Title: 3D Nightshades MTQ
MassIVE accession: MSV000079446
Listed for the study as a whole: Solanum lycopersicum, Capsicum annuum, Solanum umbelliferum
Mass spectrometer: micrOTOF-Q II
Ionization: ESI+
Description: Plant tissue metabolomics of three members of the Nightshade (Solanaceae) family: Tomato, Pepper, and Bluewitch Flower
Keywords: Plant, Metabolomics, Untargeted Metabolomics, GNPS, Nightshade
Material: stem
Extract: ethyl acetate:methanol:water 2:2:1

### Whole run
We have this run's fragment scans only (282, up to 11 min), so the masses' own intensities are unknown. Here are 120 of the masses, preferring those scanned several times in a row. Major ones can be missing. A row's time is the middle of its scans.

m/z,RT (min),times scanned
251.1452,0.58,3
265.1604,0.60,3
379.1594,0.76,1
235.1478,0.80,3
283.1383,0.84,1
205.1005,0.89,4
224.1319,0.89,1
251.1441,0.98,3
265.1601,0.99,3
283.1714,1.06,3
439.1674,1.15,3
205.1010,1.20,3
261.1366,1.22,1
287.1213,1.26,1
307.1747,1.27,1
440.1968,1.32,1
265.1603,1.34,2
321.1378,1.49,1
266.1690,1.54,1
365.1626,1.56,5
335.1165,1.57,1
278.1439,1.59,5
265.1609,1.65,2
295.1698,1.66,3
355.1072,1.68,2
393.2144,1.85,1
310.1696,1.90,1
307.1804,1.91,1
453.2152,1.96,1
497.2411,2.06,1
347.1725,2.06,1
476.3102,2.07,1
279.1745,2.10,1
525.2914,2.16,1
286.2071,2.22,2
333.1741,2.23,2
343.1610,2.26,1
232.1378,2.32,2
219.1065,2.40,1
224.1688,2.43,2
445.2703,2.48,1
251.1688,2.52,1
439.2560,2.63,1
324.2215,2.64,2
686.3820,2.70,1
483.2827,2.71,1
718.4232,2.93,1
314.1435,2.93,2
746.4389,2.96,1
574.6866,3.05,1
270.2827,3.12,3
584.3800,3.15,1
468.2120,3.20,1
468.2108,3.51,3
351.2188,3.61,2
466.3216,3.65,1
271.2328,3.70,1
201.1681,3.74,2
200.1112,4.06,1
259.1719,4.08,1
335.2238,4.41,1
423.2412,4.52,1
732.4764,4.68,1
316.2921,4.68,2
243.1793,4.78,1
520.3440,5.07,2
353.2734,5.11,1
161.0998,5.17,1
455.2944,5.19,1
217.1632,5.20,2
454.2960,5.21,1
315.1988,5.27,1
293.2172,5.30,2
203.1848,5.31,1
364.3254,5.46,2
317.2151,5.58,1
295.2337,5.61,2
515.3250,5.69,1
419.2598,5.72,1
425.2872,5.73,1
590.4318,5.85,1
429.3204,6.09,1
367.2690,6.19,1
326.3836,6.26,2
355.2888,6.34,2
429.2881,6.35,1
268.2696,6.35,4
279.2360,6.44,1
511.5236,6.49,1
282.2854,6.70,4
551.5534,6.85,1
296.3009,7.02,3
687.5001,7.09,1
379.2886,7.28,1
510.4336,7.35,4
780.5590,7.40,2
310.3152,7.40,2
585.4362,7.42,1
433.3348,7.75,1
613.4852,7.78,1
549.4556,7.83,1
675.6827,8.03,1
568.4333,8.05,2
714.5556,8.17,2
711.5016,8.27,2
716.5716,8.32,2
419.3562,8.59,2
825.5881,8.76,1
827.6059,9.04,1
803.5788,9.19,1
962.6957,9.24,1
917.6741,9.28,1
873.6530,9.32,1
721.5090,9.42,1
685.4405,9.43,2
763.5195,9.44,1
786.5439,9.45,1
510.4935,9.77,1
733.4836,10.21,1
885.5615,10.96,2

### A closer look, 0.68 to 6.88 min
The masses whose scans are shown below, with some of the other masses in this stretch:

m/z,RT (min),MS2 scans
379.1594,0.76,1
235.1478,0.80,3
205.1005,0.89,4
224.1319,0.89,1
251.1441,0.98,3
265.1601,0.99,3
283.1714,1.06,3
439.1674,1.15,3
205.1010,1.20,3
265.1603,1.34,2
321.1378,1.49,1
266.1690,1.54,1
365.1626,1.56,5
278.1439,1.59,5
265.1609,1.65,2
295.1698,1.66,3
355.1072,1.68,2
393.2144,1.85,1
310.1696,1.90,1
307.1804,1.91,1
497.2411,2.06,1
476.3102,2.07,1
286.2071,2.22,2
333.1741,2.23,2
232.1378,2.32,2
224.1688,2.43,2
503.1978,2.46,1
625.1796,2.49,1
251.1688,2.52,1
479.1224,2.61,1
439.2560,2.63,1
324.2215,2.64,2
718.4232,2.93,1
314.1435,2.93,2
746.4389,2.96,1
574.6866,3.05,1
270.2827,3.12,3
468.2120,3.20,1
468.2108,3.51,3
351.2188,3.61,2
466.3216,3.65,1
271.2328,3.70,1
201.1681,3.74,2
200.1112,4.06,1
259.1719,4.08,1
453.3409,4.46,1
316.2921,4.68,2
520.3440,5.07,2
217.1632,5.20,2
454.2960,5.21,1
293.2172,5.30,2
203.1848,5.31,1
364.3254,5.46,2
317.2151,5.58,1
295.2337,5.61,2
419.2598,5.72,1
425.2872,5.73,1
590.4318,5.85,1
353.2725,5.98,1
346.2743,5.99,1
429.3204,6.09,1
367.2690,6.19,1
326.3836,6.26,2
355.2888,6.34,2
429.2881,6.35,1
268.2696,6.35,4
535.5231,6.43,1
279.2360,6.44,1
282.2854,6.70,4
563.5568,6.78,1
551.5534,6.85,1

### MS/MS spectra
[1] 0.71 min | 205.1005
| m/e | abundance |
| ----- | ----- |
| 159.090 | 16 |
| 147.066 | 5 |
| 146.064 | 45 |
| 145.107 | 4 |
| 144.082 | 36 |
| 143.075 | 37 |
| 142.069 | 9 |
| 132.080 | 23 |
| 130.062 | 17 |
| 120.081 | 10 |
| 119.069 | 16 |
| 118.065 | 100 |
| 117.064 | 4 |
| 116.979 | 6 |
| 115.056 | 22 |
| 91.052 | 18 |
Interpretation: C11H13N2O2+; most likely C11H12N2O2 as [M+H]+. No structure assigned. (p = 0.77).
Possible structures for C11H12N2O2 [M+H]+ (probability): Tryptophan, NC(Cc1c[nH]c2ccccc12)C(=O)O (0.21); not listed (0.79)
Assigned peaks: 144.082 = C10H10N+ (loss of CH3NO2); 132.080 = C9H10N+ (loss of C2H3NO2); 120.081 = C8H10N+ (loss of C3H3NO2); 118.065 = C8H8N+ (loss of C3H5NO2); 115.056 = C9H7+ (loss of C2H6N2O2); 91.052 = C2H7N2O2+ (loss of C9H6)

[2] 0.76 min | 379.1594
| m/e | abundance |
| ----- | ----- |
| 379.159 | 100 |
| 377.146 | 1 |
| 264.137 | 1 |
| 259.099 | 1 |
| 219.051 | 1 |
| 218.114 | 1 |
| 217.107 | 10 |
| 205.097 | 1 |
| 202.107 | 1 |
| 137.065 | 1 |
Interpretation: C14H28NaO10+; most likely C14H28O10 as [M+Na]+. No structure assigned. (p = 0.84).
Possible structures for C14H28O10 [M+Na]+ (probability): OCCOCCOCCOCCOC1OC(CO)C(O)C(O)C1O (0.48); not listed (0.52)

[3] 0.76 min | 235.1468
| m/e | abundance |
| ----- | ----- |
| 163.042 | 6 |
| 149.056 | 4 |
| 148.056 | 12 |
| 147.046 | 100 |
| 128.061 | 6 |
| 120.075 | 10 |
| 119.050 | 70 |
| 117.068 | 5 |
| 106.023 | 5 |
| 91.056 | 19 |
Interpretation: [M+H]+ of C13H18N2O2; best candidate, uncertain: Coumaroyl putrescin, NCCCCNC(=O)C=Cc1ccc(O)cc1. (p = 0.56). Likely class: Cinnamic acids and derivatives.
Possible structures for C13H18N2O2 [M+H]+ (probability): Coumaroyl putrescin, NCCCCNC(=O)C=Cc1ccc(O)cc1 (0.56); not listed (0.44)
Assigned peaks: 147.046 = C9H7O2+ (loss of C4H12N2); 119.050 = C8H7O+ (loss of C5H12N2O); 117.068 = C9H9+ (loss of C4H10N2O2)

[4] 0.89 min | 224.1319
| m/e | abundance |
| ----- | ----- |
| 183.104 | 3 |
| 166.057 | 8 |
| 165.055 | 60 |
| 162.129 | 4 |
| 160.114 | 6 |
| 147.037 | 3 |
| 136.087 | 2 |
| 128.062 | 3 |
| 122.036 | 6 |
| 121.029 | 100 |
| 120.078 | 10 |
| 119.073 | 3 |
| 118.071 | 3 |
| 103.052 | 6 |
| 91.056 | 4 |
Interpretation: C12H18NO3+; most likely C12H18NO3 as [M]+. No structure assigned. (p = 0.72).
Possible structures for C12H18NO3 [M]+ (probability): 4-Hydroxybenzoylcholine, C[N+](C)(C)CCOC(=O)c1ccc(O)cc1 (0.29); not listed (0.71)
Assigned peaks: 165.055 = C9H9O3+ (loss of C3H9N); 160.114 = C11H14N+ (loss of CH2O2 + H2O); 121.029 = C7H5O2+ (loss of C5H13NO); 91.056 = C7H7+ (loss of C5H11NO3)

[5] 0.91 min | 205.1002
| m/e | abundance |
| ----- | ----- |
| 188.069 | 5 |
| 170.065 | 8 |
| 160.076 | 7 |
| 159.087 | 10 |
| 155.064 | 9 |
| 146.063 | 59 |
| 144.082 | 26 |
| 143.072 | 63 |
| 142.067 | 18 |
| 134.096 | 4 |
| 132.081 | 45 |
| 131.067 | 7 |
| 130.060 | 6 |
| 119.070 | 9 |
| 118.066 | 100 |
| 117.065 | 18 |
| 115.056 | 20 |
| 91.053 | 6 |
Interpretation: Likely Tryptophan, NC(Cc1c[nH]c2ccccc12)C(=O)O (C11H12N2O2, [M+H]+). (p = 0.71). Likely class: Indoles and derivatives.
Possible structures for C11H12N2O2 [M+H]+ (probability): Tryptophan, NC(Cc1c[nH]c2ccccc12)C(=O)O (0.71); not listed (0.29)
Assigned peaks: 188.069 = C11H10NO2+ (loss of NH3); 160.076 = C10H10NO+ (loss of CH3NO); 144.082 = C10H10N+ (loss of CH3NO2); 142.067 = C10H8N+ (loss of CH5NO2); 134.096 = C9H12N+ (loss of C2HNO2); 132.081 = C9H10N+ (*Cc1c[nH]c2ccccc12); 118.066 = C8H8N+ (*c1c[nH]c2ccccc12); 117.065 = C4H9N2O2+ (loss of C7H4); 115.056 = C9H7+ (loss of C2H6N2O2); 91.053 = C7H7+ (loss of C4H6N2O2)

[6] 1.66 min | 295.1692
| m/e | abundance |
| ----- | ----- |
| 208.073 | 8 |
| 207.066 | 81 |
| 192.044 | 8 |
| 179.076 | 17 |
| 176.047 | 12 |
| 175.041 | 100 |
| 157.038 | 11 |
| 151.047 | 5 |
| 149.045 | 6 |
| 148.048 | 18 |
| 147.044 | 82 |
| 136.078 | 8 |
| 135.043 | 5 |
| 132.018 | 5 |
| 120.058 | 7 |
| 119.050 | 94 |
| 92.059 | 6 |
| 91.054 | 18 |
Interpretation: Ion formula C15H23N2O4+; adduct and structure open. (p = 0.99).
Assigned peaks: 207.066 = C11H11O4+ (loss of C4H12N2); 157.038 = C9H5N2O+; 147.044 = C9H7O2+ (loss of C6H16N2O2); 135.043 = C8H7O2+ (loss of C7H16N2O2); 119.050 = C8H7O+ (loss of C7H16N2O3); 91.054 = C7H7+

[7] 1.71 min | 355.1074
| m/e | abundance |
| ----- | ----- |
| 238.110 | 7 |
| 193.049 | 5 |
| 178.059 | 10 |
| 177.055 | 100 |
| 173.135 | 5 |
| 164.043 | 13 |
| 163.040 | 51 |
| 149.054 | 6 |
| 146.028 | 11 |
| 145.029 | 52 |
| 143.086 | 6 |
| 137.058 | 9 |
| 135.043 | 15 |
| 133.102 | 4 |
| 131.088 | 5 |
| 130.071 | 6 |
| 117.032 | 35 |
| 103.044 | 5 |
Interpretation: [M+H]+ of C16H18O9; probably Chlorogenic Acid, O=C(C=Cc1ccc(O)c(O)c1)OC1CC(O)(C(=O)O)CC(O)C1O or a near isomer. (p = 0.71).
Possible structures for C16H18O9 [M+H]+ (probability): Chlorogenic Acid, O=C(C=Cc1ccc(O)c(O)c1)OC1CC(O)(C(=O)O)CC(O)C1O (0.37); Cryptochlorogenic acid, O=C(C=Cc1ccc(O)c(O)c1)OC1C(O)CC(O)(C(=O)O)CC1O (0.03); 1-Caffeoylquinic acid, O=C(C=Cc1ccc(O)c(O)c1)OC1(C(=O)O)CC(O)C(O)C(O)C1 (0.03); not listed (0.57)
Assigned peaks: 193.049 = C10H9O4+ (loss of C6H10O5); 177.055 = C10H9O3+ (loss of C6H10O6); 163.040 = C9H7O3+ (loss of C7H12O6); 145.029 = C9H5O2+; 143.086 = C11H11+; 137.058 = C8H9O2+; 135.043 = C8H7O2+; 133.102 = C10H13+; 117.032 = C8H5O+

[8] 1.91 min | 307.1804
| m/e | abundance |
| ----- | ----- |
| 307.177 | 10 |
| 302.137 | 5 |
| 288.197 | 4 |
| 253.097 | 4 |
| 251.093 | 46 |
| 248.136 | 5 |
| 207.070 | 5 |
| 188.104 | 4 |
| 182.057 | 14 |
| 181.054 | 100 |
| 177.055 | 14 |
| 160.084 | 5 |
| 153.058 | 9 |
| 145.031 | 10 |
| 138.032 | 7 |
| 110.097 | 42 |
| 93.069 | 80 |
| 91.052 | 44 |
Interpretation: Best ion formula, uncertain: C15H23N4O3+. This scan alone may not settle the call. (p = 0.51).
Possible structures for C15H22N4O3 [M+H]+ (probability): Feruloyl agmatine, COc1cc(C=CC(=O)NCCCCNC(=N)N)ccc1O (0.23); not listed (0.77)
Assigned peaks: 307.177 = C15H23N4O3+ precursor; 188.104 = C7H14N3O3+ (loss of C8H9N); 177.055 = C10H9O3+ (loss of C5H14N4); 110.097 = C7H12N+ (loss of C8H11N3O3); 93.069 = C7H9+; 91.052 = C2H7N2O2+

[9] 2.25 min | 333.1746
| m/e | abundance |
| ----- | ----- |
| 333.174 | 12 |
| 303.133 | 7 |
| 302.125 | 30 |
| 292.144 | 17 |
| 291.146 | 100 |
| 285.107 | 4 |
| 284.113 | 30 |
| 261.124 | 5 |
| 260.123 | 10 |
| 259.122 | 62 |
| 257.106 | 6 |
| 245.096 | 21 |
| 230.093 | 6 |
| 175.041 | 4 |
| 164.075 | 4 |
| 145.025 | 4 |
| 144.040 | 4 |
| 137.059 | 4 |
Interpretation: Likely metal adduct ion. (p = 0.52)

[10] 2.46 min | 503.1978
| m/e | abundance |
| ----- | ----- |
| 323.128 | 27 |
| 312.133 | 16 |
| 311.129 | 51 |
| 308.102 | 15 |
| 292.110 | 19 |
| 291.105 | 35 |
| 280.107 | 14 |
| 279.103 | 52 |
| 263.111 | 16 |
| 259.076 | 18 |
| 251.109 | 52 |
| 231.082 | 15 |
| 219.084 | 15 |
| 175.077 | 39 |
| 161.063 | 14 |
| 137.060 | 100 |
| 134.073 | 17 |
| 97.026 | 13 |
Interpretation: [M+H-H2O]+ of C26H32O11; a weak lead is Dehydrodiconiferyl alcohol 4-O-beta-D-glucopyranoside, COc1cc(C2Oc3c(OC)cc(C=CCO)cc3C2CO)ccc1OC1OC(CO)C(O)C(O)C1O or something close to it. (p = 0.62). Likely class: 2-arylbenzofuran flavonoids.
Assigned peaks: 323.128 = C20H19O4+ (loss of C6H12O6); 311.129 = C19H19O4+ (loss of C7H12O6); 279.103 = C18H15O3+; 263.111 = C11H19O7+; 259.076 = C18H11O2+; 251.109 = C17H15O2+; 231.082 = C17H11O+; 175.077 = C11H11O2+; 137.060 = C8H9O2+

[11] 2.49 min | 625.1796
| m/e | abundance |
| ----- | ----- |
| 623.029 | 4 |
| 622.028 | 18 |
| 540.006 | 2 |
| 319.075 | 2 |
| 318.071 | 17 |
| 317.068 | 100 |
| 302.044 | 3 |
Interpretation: Ion formula C28H33O16+; adduct and structure open. (p = 1.00) Likely class: Flavonoids.

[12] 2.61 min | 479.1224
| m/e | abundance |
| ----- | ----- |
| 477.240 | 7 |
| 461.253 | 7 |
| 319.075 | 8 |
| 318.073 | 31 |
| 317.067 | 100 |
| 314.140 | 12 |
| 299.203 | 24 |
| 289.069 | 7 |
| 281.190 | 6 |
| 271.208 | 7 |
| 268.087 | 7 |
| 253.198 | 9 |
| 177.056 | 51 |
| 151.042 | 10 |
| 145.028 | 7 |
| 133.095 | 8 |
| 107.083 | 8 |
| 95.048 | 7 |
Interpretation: Best ion formula, uncertain: C22H23O12+. (p = 0.80). Likely class: Flavonoids.
Assigned peaks: 317.067 = C16H13O7+ (loss of C6H10O5); 289.069 = C15H13O6+ (loss of C7H10O6); 177.056 = C10H9O3+; 145.028 = C9H5O2+; 95.048 = C6H7O+

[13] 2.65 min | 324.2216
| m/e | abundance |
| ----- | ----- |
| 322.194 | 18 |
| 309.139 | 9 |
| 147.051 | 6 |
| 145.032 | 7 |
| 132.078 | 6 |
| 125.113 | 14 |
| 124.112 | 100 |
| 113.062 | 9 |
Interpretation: C18H30NO4+; most likely C18H29NO4 as [M+H]+. No structure assigned. (p = 0.91).
Possible structures for C18H29NO4 [M+H]+ (probability): CN1C2CCC1CC(OC(=O)C1C(O)C(O)C3CC1C3(C)C)C2 (0.23); not listed (0.77)
Assigned peaks: 124.112 = C8H14N+; 113.062 = C6H9O2+

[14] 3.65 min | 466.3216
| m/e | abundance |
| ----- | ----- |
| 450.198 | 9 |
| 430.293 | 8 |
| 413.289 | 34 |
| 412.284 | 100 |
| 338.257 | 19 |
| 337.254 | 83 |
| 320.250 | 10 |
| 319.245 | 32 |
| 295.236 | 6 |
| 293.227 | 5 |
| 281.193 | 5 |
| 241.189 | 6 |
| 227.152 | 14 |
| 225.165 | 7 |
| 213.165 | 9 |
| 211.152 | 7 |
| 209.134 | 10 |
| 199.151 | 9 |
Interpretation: [M+H]+ of C26H43NO6; best candidate, uncertain: glycocholic acid, CC(CCC(=O)NCC(=O)O)C1CCC2C3C(O)CC4CC(O)CCC4(C)C3CC(O)C12C. (p = 0.56). Likely class: Steroids and steroid derivatives.
Possible structures for C26H43NO6 [M+H]+ (probability): glycocholic acid, CC(CCC(=O)NCC(=O)O)C1CCC2C3C(O)CC4CC(O)CCC4(C)C3CC(O)C12C (0.56); CC(CCC(=O)NCC(=O)O)C1CCC2C3(O)CCC4CC(O)CCC4(C)C3CC(O)C12C (0.06); not listed (0.38)
Assigned peaks: 430.293 = C26H40NO4+ (loss of 2 H2O); 412.284 = C26H38NO3+ (loss of 3 H2O); 337.254 = C24H33O+; 225.165 = C17H21+; 213.165 = C16H21+; 209.134 = C16H17+

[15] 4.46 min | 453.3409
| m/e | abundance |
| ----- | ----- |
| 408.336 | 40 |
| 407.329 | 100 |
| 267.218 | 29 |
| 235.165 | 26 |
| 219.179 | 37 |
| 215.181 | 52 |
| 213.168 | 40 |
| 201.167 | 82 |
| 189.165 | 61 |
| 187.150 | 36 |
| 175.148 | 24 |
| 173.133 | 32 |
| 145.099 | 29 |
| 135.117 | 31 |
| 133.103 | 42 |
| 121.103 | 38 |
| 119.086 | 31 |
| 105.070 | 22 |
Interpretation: Ion formula C30H45O3+; adduct and structure open. (p = 1.00). Likely class: Prenol lipids.
Assigned peaks: 407.329 = C29H43O+ (loss of CH2O2); 215.181 = C16H23+; 189.165 = C14H21+; 187.150 = C14H19+; 175.148 = C13H19+; 173.133 = C13H17+; 135.117 = C10H15+; 133.103 = C10H13+; 121.103 = C9H13+; 119.086 = C9H11+; 105.070 = C8H9+

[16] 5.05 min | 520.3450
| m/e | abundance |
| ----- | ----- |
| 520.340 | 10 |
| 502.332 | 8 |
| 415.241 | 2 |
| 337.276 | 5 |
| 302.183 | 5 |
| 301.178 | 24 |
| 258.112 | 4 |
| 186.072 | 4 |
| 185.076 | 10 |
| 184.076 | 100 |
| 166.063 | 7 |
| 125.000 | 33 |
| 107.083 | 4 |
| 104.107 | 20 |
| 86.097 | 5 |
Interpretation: C26H51NO7P+; most likely C26H50NO7P as [M+H]+. No structure assigned. (p = 0.95). Likely class: Glycerophospholipids.
Assigned peaks: 520.340 = C26H51NO7P+ precursor; 502.332 = C26H49NO6P+ (loss of H2O); 337.276 = C21H37O3+ (loss of C5H14NO4P); 301.178 = C12H30O6P+; 184.076 = C12H10NO+; 125.000 = C2H6O4P+; 104.107 = C5H14NO+; 86.097 = C5H12N+

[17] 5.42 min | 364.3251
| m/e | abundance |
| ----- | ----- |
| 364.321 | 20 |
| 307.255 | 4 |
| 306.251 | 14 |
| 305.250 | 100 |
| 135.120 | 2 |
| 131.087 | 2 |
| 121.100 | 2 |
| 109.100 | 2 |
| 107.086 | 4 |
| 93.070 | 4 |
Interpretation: C23H42NO2+; most likely C23H42NO2 as [M]+. No structure assigned. (p = 0.95). Likely class: Organonitrogen compounds.
Assigned peaks: 364.321 = C23H42NO2+ precursor; 305.250 = C20H33O2+ (loss of C3H9N)

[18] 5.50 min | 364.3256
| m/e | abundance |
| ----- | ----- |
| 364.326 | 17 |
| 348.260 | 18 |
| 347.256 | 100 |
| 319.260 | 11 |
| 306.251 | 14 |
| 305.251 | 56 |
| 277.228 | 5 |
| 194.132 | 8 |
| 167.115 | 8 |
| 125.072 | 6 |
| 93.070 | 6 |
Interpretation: Best ion formula, uncertain: C23H42NO2+. This scan alone may not settle the call. Some main peaks are unassigned, so the spectrum may be mixed.

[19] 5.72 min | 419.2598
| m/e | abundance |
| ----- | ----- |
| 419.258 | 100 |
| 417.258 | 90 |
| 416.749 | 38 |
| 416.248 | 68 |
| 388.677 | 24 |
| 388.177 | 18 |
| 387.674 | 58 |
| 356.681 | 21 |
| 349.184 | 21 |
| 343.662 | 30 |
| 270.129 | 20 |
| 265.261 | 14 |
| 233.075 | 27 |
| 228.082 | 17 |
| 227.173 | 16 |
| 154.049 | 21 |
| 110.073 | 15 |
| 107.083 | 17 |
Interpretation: Best ion formula, uncertain: C21H40O6P+. This scan alone may not settle the call. Some main peaks are unassigned, so the spectrum may be mixed.

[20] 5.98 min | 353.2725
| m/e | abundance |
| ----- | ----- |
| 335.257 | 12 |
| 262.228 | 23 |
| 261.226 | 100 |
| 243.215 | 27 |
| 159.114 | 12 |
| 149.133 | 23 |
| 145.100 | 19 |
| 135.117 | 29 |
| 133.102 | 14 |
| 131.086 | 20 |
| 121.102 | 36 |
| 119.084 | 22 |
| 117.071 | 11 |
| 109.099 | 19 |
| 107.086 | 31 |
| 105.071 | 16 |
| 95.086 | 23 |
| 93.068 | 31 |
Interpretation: Ion formula C21H37O4+; adduct and structure open. This scan alone may not settle the call. (p = 0.93).
Assigned peaks: 335.257 = C21H35O3+ (loss of H2O); 149.133 = C11H17+; 145.100 = C11H13+; 135.117 = C10H15+; 133.102 = C10H13+; 131.086 = C10H11+; 121.102 = C9H13+; 119.084 = C9H11+; 117.071 = C9H9+; 109.099 = C8H13+; 107.086 = C8H11+; 105.071 = C8H9+; 95.086 = C7H11+; 93.068 = C7H9+

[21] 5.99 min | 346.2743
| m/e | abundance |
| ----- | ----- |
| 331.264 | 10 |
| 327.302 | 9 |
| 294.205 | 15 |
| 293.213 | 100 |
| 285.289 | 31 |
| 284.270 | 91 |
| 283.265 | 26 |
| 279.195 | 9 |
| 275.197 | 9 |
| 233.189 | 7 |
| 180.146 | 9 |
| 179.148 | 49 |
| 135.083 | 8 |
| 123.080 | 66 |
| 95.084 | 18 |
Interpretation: Best ion formula, uncertain: C20H37NNaO2+. This ion alone may not settle the call. (p = 0.73).
Assigned peaks: 283.265 = C18H35O2+ (loss of C2H2NNa); 275.197 = C16H28NaO2+ (loss of C4H9N)

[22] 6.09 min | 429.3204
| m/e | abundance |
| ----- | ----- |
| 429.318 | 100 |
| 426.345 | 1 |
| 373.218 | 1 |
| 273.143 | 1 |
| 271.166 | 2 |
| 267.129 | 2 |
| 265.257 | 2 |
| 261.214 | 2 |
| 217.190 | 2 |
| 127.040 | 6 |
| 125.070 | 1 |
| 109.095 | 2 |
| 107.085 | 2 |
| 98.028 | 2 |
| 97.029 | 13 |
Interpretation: Best ion formula, uncertain: C24H45O6+. (p = 0.58).
Assigned peaks: 429.318 = C24H45O6+ precursor; 127.040 = C6H7O3+; 107.085 = C8H11+; 97.029 = C5H5O2+

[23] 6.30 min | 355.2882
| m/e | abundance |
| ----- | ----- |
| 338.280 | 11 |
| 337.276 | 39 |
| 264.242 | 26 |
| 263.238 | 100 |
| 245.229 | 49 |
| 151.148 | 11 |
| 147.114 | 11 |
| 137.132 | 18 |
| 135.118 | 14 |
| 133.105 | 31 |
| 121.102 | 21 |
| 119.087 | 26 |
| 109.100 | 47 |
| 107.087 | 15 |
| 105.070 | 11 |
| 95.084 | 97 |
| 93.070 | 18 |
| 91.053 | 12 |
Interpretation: C21H39O4+; most likely C21H38O4 as [M+H]+. No structure assigned. (p = 0.92). Likely class: Fatty Acyls.
Assigned peaks: 337.276 = C21H37O3+ (loss of H2O); 263.238 = C18H31O+ (loss of C3H8O3); 245.229 = C18H29+; 151.148 = C11H19+; 137.132 = C10H17+; 135.118 = C10H15+; 121.102 = C9H13+; 119.087 = C9H11+; 109.100 = C8H13+; 107.087 = C8H11+; 105.070 = C8H9+; 93.070 = C7H9+; 91.053 = C7H7+

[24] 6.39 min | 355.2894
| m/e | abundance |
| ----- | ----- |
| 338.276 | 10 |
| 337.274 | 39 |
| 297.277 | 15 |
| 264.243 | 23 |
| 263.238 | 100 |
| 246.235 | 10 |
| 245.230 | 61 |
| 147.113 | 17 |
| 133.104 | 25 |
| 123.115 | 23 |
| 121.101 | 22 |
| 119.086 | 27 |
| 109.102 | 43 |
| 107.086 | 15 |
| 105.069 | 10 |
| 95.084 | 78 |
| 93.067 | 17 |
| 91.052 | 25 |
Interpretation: C21H39O4+; most likely C21H38O4 as [M+H]+. No structure assigned. (p = 0.92). Likely class: Fatty Acyls.
Assigned peaks: 337.274 = C21H37O3+ (loss of H2O); 297.277 = C19H37O2+ (loss of C2H2O2); 263.238 = C18H31O+ (loss of C3H8O3); 121.101 = C9H13+; 119.086 = C9H11+; 109.102 = C8H13+; 107.086 = C8H11+; 105.069 = C8H9+; 95.084 = C7H11+; 91.052 = C7H7+

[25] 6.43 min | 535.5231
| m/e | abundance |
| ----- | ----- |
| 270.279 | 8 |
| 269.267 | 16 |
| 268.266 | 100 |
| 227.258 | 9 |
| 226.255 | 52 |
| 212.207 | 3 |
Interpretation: Best ion formula, uncertain: C34H67N2O2+. This scan alone may not settle the call. (p = 0.89).
Assigned peaks: 270.279 = C17H36NO+; 268.266 = C17H34NO+; 226.255 = C15H32N+

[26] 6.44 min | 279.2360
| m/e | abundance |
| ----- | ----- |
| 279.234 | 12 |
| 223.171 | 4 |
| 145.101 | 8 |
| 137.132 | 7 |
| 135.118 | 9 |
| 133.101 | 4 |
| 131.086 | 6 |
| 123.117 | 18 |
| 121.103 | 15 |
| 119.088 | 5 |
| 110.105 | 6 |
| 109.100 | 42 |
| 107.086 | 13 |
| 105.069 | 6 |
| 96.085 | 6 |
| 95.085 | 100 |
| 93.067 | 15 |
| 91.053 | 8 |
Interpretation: Best ion formula, uncertain: C18H31O2+. (p = 0.80).
Assigned peaks: 279.234 = C18H31O2+ precursor; 223.171 = C14H23O2+ (loss of C4H8); 145.101 = C11H13+; 137.132 = C10H17+ (loss of C8H14O2); 135.118 = C10H15+ (loss of C8H16O2); 133.101 = C10H13+ (loss of C8H18O2); 131.086 = C10H11+; 123.117 = C9H15+ (loss of C9H16O2); 121.103 = C9H13+ (loss of C9H18O2); 109.100 = C8H13+ (loss of C10H18O2); 107.086 = C8H11+ (loss of C10H20O2); 105.069 = C8H9+ (loss of C10H22O2); 95.085 = C7H11+ (loss of C11H20O2); 91.053 = C7H7+ (loss of C11H24O2)

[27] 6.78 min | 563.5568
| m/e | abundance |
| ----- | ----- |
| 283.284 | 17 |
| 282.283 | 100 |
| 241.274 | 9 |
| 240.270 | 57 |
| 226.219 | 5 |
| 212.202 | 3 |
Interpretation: Ion formula C36H71N2O2+; adduct and structure open. Some main peaks are unassigned, so the spectrum may be mixed.

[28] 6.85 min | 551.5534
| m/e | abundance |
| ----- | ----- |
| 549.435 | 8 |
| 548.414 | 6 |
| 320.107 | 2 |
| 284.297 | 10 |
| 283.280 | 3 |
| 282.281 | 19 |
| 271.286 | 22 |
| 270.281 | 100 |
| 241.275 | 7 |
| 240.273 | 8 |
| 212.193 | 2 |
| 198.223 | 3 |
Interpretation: Best ion formula, uncertain: C35H71N2O2+. (p = 0.73).
Possible structures for C35H70N2O2 [M+H]+ (probability): CCCCCCCCCCCCCCCN(CN(CCCCCCCCCCCCCCC)C(C)=O)C(C)=O (in silico) (0.10); not listed (0.90)
Assigned peaks: 284.297 = C18H38NO+; 282.281 = C18H36NO+; 270.281 = C17H36NO+

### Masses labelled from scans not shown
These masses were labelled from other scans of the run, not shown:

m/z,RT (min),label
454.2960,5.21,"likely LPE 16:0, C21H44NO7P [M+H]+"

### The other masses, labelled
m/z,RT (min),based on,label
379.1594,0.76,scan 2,probably C14H28O10 [M+Na]+
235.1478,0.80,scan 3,"tentatively Coumaroyl putrescin, C13H18N2O2 [M+H]+"
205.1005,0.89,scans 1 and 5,"likely Tryptophan, C11H12N2O2 [M+H]+"
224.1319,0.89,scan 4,probably C12H18NO3 [M]+
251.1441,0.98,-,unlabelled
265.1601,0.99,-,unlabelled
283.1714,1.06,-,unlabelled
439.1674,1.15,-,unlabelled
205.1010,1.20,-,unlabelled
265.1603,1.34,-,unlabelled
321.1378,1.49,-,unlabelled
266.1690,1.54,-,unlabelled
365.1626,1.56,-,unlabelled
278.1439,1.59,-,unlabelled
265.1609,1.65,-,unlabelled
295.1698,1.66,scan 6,C15H23N2O4+
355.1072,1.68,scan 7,"likely Chlorogenic Acid or an isomer, C16H18O9 [M+H]+"
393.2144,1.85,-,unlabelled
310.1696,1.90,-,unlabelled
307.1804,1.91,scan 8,tentatively C15H23N4O3+
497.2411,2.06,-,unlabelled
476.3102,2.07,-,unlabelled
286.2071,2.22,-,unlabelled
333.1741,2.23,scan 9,probably a metal adduct ion
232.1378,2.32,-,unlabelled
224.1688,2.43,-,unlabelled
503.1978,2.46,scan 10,"tentatively Dehydrodiconiferyl alcohol 4-O-beta-D-glucopyranoside or an isomer, C26H32O11 [M+H-H2O]+"
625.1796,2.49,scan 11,C28H33O16+
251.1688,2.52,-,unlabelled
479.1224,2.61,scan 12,tentatively C22H23O12+
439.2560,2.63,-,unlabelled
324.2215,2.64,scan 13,probably C18H29NO4 [M+H]+
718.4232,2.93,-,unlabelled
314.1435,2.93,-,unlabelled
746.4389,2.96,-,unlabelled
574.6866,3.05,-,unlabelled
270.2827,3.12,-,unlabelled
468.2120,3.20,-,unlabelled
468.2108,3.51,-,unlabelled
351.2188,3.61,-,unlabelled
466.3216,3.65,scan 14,"tentatively glycocholic acid, C26H43NO6 [M+H]+"
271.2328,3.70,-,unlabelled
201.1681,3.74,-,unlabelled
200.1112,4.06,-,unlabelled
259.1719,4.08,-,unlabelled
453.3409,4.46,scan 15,C30H45O3+
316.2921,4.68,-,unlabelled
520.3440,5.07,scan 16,probably C26H50NO7P [M+H]+
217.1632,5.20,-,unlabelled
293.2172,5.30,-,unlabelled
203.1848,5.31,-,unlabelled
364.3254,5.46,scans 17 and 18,probably C23H42NO2 [M]+
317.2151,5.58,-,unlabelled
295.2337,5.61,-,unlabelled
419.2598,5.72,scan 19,tentatively C21H40O6P+ (the spectrum may be mixed)
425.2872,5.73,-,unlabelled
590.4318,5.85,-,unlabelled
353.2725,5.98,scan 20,probably C21H37O4+
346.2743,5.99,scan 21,tentatively C20H37NNaO2+
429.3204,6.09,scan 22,tentatively C24H45O6+
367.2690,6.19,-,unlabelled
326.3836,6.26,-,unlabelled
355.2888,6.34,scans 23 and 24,probably C21H38O4 [M+H]+
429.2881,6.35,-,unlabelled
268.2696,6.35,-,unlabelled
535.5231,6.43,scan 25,tentatively C34H67N2O2+
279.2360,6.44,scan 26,tentatively C18H31O2+
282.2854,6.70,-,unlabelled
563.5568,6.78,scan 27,probably C36H71N2O2+ (the spectrum may be mixed)
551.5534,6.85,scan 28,tentatively C35H71N2O2+